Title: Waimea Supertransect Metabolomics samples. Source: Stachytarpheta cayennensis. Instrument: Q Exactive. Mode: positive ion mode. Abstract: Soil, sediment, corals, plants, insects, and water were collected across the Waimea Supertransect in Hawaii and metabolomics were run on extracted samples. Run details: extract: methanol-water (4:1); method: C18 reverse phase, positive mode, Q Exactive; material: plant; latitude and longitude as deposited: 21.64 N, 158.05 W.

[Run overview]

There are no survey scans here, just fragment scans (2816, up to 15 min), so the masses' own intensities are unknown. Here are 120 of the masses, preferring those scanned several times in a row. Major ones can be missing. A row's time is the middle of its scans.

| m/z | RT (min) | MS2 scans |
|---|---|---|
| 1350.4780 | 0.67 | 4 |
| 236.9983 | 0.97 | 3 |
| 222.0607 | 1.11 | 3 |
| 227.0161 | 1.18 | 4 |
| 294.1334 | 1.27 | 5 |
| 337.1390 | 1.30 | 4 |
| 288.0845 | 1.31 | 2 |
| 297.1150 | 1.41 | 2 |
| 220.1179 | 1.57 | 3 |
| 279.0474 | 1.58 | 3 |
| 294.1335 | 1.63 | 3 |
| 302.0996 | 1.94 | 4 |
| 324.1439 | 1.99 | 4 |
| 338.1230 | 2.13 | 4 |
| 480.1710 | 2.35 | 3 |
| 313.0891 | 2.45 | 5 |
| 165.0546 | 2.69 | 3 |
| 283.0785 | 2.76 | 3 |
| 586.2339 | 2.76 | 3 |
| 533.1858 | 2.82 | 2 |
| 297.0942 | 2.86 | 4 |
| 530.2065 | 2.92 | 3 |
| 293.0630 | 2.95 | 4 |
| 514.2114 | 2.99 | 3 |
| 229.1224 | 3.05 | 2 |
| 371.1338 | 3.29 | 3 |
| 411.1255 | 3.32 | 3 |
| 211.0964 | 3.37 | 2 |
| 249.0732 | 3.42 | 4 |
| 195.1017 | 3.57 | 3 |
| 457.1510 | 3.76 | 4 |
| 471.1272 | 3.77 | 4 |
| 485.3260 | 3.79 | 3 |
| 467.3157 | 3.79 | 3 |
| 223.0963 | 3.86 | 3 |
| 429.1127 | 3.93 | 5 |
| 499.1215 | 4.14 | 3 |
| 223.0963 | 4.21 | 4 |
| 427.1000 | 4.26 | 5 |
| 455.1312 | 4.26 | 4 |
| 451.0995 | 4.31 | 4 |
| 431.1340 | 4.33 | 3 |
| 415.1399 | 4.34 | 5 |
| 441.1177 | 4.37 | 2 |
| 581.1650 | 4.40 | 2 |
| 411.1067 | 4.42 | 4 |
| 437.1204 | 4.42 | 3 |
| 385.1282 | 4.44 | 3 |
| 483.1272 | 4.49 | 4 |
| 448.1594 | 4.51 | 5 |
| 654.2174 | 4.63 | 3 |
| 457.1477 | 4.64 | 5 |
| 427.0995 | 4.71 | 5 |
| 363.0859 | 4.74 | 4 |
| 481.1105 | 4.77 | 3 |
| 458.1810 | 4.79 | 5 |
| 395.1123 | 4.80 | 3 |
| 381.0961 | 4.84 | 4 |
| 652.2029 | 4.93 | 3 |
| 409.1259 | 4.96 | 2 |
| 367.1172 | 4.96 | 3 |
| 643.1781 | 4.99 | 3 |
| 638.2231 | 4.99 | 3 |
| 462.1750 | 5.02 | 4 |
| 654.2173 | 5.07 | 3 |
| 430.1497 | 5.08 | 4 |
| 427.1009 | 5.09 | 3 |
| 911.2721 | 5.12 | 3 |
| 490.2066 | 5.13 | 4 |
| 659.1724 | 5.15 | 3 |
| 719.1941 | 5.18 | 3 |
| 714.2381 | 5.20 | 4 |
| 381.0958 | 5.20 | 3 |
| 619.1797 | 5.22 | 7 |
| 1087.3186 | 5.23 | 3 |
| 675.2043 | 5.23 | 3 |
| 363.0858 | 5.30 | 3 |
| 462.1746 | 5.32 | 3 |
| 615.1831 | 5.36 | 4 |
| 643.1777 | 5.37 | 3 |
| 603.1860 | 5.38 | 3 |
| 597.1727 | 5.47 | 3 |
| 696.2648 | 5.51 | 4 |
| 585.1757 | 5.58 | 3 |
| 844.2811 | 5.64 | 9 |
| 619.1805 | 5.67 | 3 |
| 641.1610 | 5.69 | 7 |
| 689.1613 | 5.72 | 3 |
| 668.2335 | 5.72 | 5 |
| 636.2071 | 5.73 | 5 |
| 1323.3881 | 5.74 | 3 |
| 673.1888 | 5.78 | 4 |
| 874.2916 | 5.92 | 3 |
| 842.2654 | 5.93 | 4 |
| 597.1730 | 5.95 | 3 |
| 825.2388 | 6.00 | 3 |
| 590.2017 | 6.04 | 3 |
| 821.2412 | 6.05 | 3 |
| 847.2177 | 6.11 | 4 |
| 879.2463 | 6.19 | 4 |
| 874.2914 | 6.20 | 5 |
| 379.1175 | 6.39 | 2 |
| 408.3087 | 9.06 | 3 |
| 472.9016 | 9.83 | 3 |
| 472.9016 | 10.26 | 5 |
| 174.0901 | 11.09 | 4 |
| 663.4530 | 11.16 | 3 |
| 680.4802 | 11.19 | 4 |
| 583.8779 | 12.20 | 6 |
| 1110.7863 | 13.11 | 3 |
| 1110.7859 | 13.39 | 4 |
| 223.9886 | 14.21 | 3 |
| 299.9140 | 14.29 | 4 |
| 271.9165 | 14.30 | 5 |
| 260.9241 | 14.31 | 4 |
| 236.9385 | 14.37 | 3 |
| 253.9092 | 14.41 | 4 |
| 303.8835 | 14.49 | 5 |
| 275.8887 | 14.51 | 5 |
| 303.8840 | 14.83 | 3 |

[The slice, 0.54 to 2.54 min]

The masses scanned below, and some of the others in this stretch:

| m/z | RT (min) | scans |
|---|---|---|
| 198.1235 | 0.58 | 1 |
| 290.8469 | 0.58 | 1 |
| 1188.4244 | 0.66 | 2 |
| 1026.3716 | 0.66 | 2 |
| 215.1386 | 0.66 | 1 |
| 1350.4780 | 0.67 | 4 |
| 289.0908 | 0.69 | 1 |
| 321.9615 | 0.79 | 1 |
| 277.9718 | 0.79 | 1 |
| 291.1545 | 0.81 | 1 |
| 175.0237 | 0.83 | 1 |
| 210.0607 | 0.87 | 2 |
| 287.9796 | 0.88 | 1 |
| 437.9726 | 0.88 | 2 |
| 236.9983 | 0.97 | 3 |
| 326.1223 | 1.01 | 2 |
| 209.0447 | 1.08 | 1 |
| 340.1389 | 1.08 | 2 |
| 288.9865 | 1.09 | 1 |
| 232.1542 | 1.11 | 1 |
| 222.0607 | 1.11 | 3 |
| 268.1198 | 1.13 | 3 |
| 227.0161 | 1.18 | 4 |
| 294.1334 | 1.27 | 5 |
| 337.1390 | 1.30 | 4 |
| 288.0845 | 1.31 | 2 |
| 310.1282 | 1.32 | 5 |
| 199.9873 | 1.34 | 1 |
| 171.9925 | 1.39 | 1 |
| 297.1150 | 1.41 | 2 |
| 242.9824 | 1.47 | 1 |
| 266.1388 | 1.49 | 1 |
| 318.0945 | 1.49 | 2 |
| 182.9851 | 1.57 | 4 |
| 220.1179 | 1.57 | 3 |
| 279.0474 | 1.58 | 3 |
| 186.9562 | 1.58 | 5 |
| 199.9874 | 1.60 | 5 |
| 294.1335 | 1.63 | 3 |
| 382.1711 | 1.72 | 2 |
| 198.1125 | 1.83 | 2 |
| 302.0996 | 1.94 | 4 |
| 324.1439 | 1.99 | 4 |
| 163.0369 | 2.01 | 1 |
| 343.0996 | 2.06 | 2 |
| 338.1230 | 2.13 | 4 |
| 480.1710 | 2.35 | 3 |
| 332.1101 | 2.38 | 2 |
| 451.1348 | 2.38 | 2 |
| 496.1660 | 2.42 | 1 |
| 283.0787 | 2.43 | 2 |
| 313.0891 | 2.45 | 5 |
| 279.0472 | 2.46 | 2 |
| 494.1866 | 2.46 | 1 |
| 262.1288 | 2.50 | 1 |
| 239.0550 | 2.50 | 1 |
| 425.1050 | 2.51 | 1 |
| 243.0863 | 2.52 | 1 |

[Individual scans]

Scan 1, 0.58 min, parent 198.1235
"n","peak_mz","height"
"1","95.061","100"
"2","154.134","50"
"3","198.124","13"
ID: Composition C9H16N3O2+; not identified further.
Peak formulas, by exact mass: 198.124: precursor; 154.134: C8H16N3+ loss of CO2; 95.061: C5H7N2+
Ranked candidates for C9H15N3O2 [M+H]+: 0.36 Hercynine, C[N+](C)(C)C(Cc1cnc[nH]1)C(=O)[O-]; 0.03 CC(CC(=O)O)NCCc1c[nH]cn1; 0.61 not listed

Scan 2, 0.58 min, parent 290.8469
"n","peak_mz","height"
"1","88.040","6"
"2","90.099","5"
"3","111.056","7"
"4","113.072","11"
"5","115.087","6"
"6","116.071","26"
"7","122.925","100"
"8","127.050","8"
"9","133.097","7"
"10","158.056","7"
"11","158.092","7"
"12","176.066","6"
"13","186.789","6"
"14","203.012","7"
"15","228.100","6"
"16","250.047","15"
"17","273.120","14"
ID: Small ions: 88.040 C3H6NO2+. Formula: undetermined. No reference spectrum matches.

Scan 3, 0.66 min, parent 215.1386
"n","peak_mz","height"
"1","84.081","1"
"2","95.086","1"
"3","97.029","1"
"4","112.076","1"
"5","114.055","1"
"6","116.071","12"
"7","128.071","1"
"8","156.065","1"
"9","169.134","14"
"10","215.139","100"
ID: Likely formula C10H18N2O3 ([M+H]+, ion C10H19N2O3+).
Peak formulas, by exact mass: 215.139: precursor; 169.134: C9H17N2O+ loss of CH2O2; 156.065: C7H10NO3+ loss of C3H9N; 128.071: C6H10NO2+ loss of C4H9NO; 116.071: C5H10NO2+ loss of C5H9NO; 114.055: C5H8NO2+; 112.076: C6H10NO+; 97.029: C5H5O2+; 84.081: C5H10N+
Ranked candidates for C10H18N2O3 [M+H]+: 0.26 1-[2-(propan-2-ylamino)acetyl]pyrrolidine-2-carboxylic acid, CC(C)NCC(=O)N1CCCC1C(=O)O; 0.10 H-Pro-Val-OH, CC(C)C(NC(=O)C1CCCN1)C(=O)O; 0.05 1-[2-(propylamino)acetyl]pyrrolidine-2-carboxylic acid, CCCNCC(=O)N1CCCC1C(=O)O; 0.59 not listed

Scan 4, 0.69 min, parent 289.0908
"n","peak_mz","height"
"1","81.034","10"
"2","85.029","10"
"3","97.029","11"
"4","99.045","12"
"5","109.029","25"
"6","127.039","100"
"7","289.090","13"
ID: Composition C12H17O8+; not identified further.
Peak formulas, by exact mass: 289.090: precursor; 127.039: C6H7O3+; 109.029: C6H5O2+; 99.045: C5H7O2+; 97.029: C5H5O2+; 85.029: C4H5O2+; 81.034: C5H5O+

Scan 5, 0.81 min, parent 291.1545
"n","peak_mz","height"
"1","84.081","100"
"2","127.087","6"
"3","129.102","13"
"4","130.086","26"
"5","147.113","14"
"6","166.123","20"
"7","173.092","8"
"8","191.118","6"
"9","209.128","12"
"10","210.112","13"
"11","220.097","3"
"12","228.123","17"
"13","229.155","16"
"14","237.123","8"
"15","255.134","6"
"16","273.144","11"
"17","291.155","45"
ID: Likely formula C12H22N2O6 ([M+H]+, ion C12H23N2O6+).
Peak formulas, by exact mass: 291.155: precursor; 273.144: C12H21N2O5+ loss of H2O; 237.123: C12H17N2O3+ loss of 3 H2O; 229.155: C11H21N2O3+ loss of CH2O3; 228.123: C11H18NO4+ loss of CH5NO2; 210.112: C11H16NO3+; 209.128: C11H17N2O2+; 191.118: C11H15N2O+; 173.092: C7H13N2O3+; 166.123: C10H16NO+; 147.113: C6H15N2O2+; 130.086: C6H12NO2+; 129.102: C6H13N2O+; 127.087: C6H11N2O+; 84.081: C5H10N+
Ranked candidates for C12H22N2O6 [M+H]+: 0.16 CC(O)(CC(=O)O)CC(=O)NCCCCC(N)C(=O)O (in silico); 0.10 CC(O)(CC(=O)O)CC(=O)NC(CCCCN)C(=O)O; 0.74 not listed

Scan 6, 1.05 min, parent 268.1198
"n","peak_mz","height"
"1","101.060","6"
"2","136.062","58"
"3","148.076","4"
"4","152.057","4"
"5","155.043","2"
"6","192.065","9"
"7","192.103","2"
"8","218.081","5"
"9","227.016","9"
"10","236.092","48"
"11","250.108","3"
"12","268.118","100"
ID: Small ions: 148.076 C9H10NO+, 136.062 C5H6N5+, 101.060 C5H9O2+. Commonly read as 136.062 (protonated adenine), though other structures fit. Formula: undetermined. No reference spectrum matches.

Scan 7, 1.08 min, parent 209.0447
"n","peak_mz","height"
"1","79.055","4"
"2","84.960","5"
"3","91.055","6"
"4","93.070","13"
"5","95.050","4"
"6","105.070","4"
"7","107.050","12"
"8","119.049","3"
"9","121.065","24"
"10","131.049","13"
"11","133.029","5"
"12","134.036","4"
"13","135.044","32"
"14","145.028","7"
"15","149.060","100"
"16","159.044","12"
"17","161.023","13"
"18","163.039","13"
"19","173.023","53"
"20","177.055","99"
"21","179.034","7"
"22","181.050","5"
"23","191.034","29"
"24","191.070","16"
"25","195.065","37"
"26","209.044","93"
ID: Composition C10H9O5+; not identified further.
Peak formulas, by exact mass: 209.044: precursor; 191.034: C10H7O4+ loss of H2O; 181.050: C9H9O4+ loss of CO; 179.034: C9H7O4+ loss of CH2O; 163.039: C9H7O3+ loss of CH2O2; 161.023: C9H5O3+ loss of CH4O2; 145.028: C9H5O2+ loss of CH2O2 + H2O; 135.044: C8H7O2+ loss of C2H2O3; 133.029: C8H5O2+ loss of C2H4O3; 131.049: C9H7O+ loss of CH2O4; 121.065: C8H9O+ loss of C2O4; 107.050: C7H7O+; 93.070: C7H9+; 91.055: C7H7+; 79.055: C6H7+

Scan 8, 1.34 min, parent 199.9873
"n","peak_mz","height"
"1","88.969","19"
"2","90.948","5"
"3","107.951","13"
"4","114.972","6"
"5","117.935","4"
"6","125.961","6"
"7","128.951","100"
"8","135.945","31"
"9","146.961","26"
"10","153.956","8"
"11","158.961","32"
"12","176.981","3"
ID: Reads as inorganic or metal-containing ion.

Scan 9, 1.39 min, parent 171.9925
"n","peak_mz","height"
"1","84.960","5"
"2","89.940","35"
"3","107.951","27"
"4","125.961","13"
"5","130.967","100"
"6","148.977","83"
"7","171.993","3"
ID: Reads as inorganic or metal-containing ion.

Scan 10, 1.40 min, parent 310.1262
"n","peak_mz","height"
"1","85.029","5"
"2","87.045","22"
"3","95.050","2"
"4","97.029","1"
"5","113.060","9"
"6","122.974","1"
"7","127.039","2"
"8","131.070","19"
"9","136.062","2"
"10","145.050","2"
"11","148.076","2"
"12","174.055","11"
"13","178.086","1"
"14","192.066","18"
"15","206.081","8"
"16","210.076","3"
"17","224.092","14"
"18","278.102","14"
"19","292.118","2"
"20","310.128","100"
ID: Ion formula probably C15H20NO6+.
Peak formulas, by exact mass: 310.128: precursor; 224.092: C11H14NO4+ loss of C4H6O2; 210.076: C10H12NO4+; 206.081: C11H12NO3+; 192.066: C10H10NO3+; 178.086: C10H12NO2+; 174.055: C10H8NO2+; 148.076: C9H10NO+; 145.050: C6H9O4+; 131.070: C6H11O3+; 127.039: C6H7O3+; 113.060: C6H9O2+; 97.029: C5H5O2+; 95.050: C6H7O+; 87.045: C4H7O2+; 85.029: C4H5O2+

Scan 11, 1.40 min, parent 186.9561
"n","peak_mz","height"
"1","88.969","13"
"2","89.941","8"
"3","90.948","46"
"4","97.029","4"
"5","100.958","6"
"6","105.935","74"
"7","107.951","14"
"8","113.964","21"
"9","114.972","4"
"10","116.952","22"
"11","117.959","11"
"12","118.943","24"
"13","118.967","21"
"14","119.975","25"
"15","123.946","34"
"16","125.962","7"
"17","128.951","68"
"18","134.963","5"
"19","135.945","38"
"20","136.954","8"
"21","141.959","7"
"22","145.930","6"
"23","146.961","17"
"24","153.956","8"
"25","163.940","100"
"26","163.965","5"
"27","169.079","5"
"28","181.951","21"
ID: Reads as inorganic or metal-containing ion.

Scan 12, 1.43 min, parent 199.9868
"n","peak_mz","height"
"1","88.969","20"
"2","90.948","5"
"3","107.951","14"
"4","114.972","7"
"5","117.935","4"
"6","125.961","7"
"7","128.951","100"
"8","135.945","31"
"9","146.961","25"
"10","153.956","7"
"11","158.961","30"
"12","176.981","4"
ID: Reads as inorganic or metal-containing ion.

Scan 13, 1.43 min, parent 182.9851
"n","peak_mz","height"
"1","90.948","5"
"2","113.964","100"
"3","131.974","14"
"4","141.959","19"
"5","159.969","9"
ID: Reads as inorganic or metal-containing ion.

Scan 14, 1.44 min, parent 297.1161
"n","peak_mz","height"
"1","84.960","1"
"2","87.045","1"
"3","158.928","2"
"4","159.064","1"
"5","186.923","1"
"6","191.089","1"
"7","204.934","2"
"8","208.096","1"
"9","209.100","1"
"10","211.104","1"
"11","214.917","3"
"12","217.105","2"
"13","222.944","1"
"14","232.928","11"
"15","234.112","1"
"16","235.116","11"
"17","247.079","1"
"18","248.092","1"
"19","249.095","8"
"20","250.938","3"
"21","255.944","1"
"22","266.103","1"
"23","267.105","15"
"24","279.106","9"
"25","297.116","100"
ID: Composition C14H18NO6+; not identified further. The selected precursor is its M+1 isotope peak.

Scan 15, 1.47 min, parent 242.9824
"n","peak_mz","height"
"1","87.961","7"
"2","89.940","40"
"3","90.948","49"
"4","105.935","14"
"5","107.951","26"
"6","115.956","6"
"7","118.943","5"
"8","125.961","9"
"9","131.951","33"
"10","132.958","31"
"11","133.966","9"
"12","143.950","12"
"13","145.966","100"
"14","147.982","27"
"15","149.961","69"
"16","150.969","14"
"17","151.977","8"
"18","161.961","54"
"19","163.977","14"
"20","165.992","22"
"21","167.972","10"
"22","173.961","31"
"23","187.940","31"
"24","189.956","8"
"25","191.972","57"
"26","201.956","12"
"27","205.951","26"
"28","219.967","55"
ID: Reads as inorganic or metal-containing ion.

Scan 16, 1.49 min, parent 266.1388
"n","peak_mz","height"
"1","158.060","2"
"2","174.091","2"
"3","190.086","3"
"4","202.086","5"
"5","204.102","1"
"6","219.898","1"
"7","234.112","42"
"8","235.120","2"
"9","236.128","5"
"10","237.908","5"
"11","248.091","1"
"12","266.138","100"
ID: Composition C14H20NO4+; not identified further.
Peak formulas, by exact mass: 266.138: precursor; 236.128: C13H18NO3+ loss of CH2O; 234.112: C13H16NO3+ loss of CH4O; 202.086: C12H12NO2+; 190.086: C11H12NO2+ loss of C3H8O2; 174.091: C11H12NO+ loss of C3H8O3
Ranked candidates for C14H19NO4 [M+H]+: 0.18 COC(=O)C=Cc1ccc(N(CCO)CCO)cc1; 0.82 not listed

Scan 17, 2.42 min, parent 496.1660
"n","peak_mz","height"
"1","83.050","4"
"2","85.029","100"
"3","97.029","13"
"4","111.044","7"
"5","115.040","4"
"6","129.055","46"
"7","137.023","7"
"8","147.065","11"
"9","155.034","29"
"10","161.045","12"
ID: Composition C19H30NO14+; not identified further.
Peak formulas, by exact mass: 161.045: C6H9O5+; 155.034: C7H7O4+; 147.065: C6H11O4+; 137.023: C7H5O3+; 129.055: C6H9O3+; 115.040: C5H7O3+; 111.044: C6H7O2+; 97.029: C5H5O2+; 85.029: C4H5O2+

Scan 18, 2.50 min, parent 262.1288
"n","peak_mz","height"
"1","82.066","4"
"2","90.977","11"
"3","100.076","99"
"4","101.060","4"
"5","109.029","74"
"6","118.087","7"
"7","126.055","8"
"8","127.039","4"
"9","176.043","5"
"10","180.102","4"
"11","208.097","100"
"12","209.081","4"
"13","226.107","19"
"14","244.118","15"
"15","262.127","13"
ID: Likely formula C11H19NO6 ([M+H]+, ion C11H20NO6+).
Peak formulas, by exact mass: 262.127: precursor; 244.118: C11H18NO5+ loss of H2O; 226.107: C11H16NO4+ loss of 2 H2O; 209.081: C11H13O4+ loss of 2 H2O + NH3; 208.097: C11H14NO3+ loss of 3 H2O; 180.102: C10H14NO2+; 126.055: C6H8NO2+; 118.087: C5H12NO2+; 109.029: C6H5O2+; 101.060: C5H9O2+; 100.076: C5H10NO+; 82.066: C5H8N+
Ranked candidates for C11H19NO6 [M+H]+: 0.14 CC(O)(CC(=O)O)CC(=O)NCCCCC(=O)O (in silico); 0.86 not listed

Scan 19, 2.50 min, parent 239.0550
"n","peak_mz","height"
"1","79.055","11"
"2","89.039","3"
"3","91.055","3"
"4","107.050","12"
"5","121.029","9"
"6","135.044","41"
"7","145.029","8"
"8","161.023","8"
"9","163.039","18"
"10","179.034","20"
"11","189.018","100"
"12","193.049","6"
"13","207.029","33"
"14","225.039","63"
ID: Likely formula C11H10O6 ([M+H]+, ion C11H11O6+).
Peak formulas, by exact mass: 225.039: C10H9O6+ loss of CH2; 207.029: C10H7O5+ loss of CH4O; 193.049: C10H9O4+ loss of CH2O2; 179.034: C9H7O4+ loss of C2H4O2; 163.039: C9H7O3+ loss of C2H4O3; 161.023: C9H5O3+ loss of C2H6O3; 145.029: C9H5O2+ loss of C2H6O4; 135.044: C8H7O2+; 121.029: C7H5O2+; 107.050: C7H7O+; 79.055: C6H7+
Ranked candidates for C11H10O6 [M+H]+: 0.26 COC(=O)C1=CC2C(=O)OC1C1OC(=O)CC21; 0.07 COC(=O)C1=CC2OC(=O)C1C1CC(=O)OC21; 0.07 COC12OC3C4OC(=O)C1C4C1C3OC(=O)C12; 0.60 not listed

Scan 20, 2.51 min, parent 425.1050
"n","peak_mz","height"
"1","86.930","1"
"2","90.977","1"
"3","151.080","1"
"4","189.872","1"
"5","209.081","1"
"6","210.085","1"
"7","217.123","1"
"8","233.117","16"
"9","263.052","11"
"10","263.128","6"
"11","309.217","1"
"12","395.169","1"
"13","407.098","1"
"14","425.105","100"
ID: Level 4: C23H21O6S+.
Peak formulas, by exact mass: 425.105: precursor; 263.052: C17H11OS+; 209.081: C11H13O4+

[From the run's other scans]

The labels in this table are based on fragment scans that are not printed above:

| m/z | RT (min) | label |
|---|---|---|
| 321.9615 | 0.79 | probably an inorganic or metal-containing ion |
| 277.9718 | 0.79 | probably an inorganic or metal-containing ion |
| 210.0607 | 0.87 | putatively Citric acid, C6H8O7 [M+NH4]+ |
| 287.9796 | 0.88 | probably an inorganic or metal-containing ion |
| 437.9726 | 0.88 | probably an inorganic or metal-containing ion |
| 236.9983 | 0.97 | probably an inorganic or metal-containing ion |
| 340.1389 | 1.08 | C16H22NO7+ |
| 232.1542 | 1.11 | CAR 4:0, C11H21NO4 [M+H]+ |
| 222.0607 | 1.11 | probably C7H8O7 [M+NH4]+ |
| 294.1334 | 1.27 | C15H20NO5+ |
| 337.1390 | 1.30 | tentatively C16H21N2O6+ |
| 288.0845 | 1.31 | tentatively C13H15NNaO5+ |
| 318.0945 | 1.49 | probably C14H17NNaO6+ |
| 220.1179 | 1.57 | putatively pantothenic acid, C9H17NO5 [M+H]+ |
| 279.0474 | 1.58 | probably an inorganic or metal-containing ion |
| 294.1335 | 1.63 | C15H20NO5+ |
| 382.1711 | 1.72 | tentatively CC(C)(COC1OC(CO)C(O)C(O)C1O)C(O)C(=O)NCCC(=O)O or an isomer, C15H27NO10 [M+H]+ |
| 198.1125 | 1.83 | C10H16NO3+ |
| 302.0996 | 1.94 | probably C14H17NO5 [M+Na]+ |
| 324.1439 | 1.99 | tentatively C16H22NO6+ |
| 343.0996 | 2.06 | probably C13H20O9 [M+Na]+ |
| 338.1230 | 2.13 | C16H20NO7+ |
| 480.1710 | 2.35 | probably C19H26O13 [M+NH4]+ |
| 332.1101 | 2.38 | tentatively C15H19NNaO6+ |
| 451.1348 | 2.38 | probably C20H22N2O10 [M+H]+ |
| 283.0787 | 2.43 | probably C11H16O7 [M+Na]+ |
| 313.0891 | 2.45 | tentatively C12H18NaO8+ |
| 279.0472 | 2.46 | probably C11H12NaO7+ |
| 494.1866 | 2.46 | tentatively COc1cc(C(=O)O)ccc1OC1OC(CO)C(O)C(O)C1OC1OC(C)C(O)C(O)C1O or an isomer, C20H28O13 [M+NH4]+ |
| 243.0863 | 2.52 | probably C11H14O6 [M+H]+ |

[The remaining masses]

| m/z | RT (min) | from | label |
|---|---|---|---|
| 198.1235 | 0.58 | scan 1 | C9H16N3O2+ |
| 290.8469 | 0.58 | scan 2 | unknown |
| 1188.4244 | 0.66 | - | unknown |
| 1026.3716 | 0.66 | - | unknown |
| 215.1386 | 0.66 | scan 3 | probably C10H18N2O3 [M+H]+ |
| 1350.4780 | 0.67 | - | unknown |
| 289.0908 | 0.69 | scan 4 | C12H17O8+ |
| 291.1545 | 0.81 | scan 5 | probably C12H22N2O6 [M+H]+ |
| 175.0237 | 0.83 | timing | probably [M+H-H2O]+ of the molecule that gives 210.0607 (putatively Citric acid) |
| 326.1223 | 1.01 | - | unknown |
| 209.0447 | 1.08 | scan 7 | C10H9O5+ |
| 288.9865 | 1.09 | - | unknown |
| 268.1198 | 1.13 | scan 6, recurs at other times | unknown (perhaps background, or a peak's tail) |
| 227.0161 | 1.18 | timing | probably [M+Na]+ of the molecule that gives 222.0607 (C7H8O7) |
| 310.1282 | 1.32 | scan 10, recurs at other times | tentatively C15H20NO6+ (perhaps background, or a peak's tail) |
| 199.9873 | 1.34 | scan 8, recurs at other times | probably an inorganic or metal-containing ion (perhaps background, or a peak's tail) |
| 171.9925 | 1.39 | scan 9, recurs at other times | probably an inorganic or metal-containing ion (perhaps background, or a peak's tail) |
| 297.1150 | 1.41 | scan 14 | perhaps an isotope peak of C14H18NO6+ |
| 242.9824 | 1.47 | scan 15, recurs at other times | probably an inorganic or metal-containing ion (perhaps background, or a peak's tail) |
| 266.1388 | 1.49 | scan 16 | C14H20NO4+ |
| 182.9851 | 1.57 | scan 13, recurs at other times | probably an inorganic or metal-containing ion (perhaps background, or a peak's tail) |
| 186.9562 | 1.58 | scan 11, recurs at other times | probably an inorganic or metal-containing ion (perhaps background, or a peak's tail) |
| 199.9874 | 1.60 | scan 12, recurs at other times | probably an inorganic or metal-containing ion (perhaps background, or a peak's tail) |
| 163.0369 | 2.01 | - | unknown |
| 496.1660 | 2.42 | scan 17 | C19H30NO14+ |
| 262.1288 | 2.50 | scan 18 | probably C11H19NO6 [M+H]+ |
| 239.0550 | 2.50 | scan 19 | probably C11H10O6 [M+H]+ |
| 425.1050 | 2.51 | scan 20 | C23H21O6S+ |

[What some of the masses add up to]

- At 0.87 min, 2 masses probably come from one molecule, putatively Citric acid (C6H8O7): 210.0607 [M+NH4]+ and 175.0237 [M+H-H2O]+.
- At 1.11 min, 2 masses probably come from one molecule, C7H8O7: 222.0607 [M+NH4]+ and 227.0161 [M+Na]+.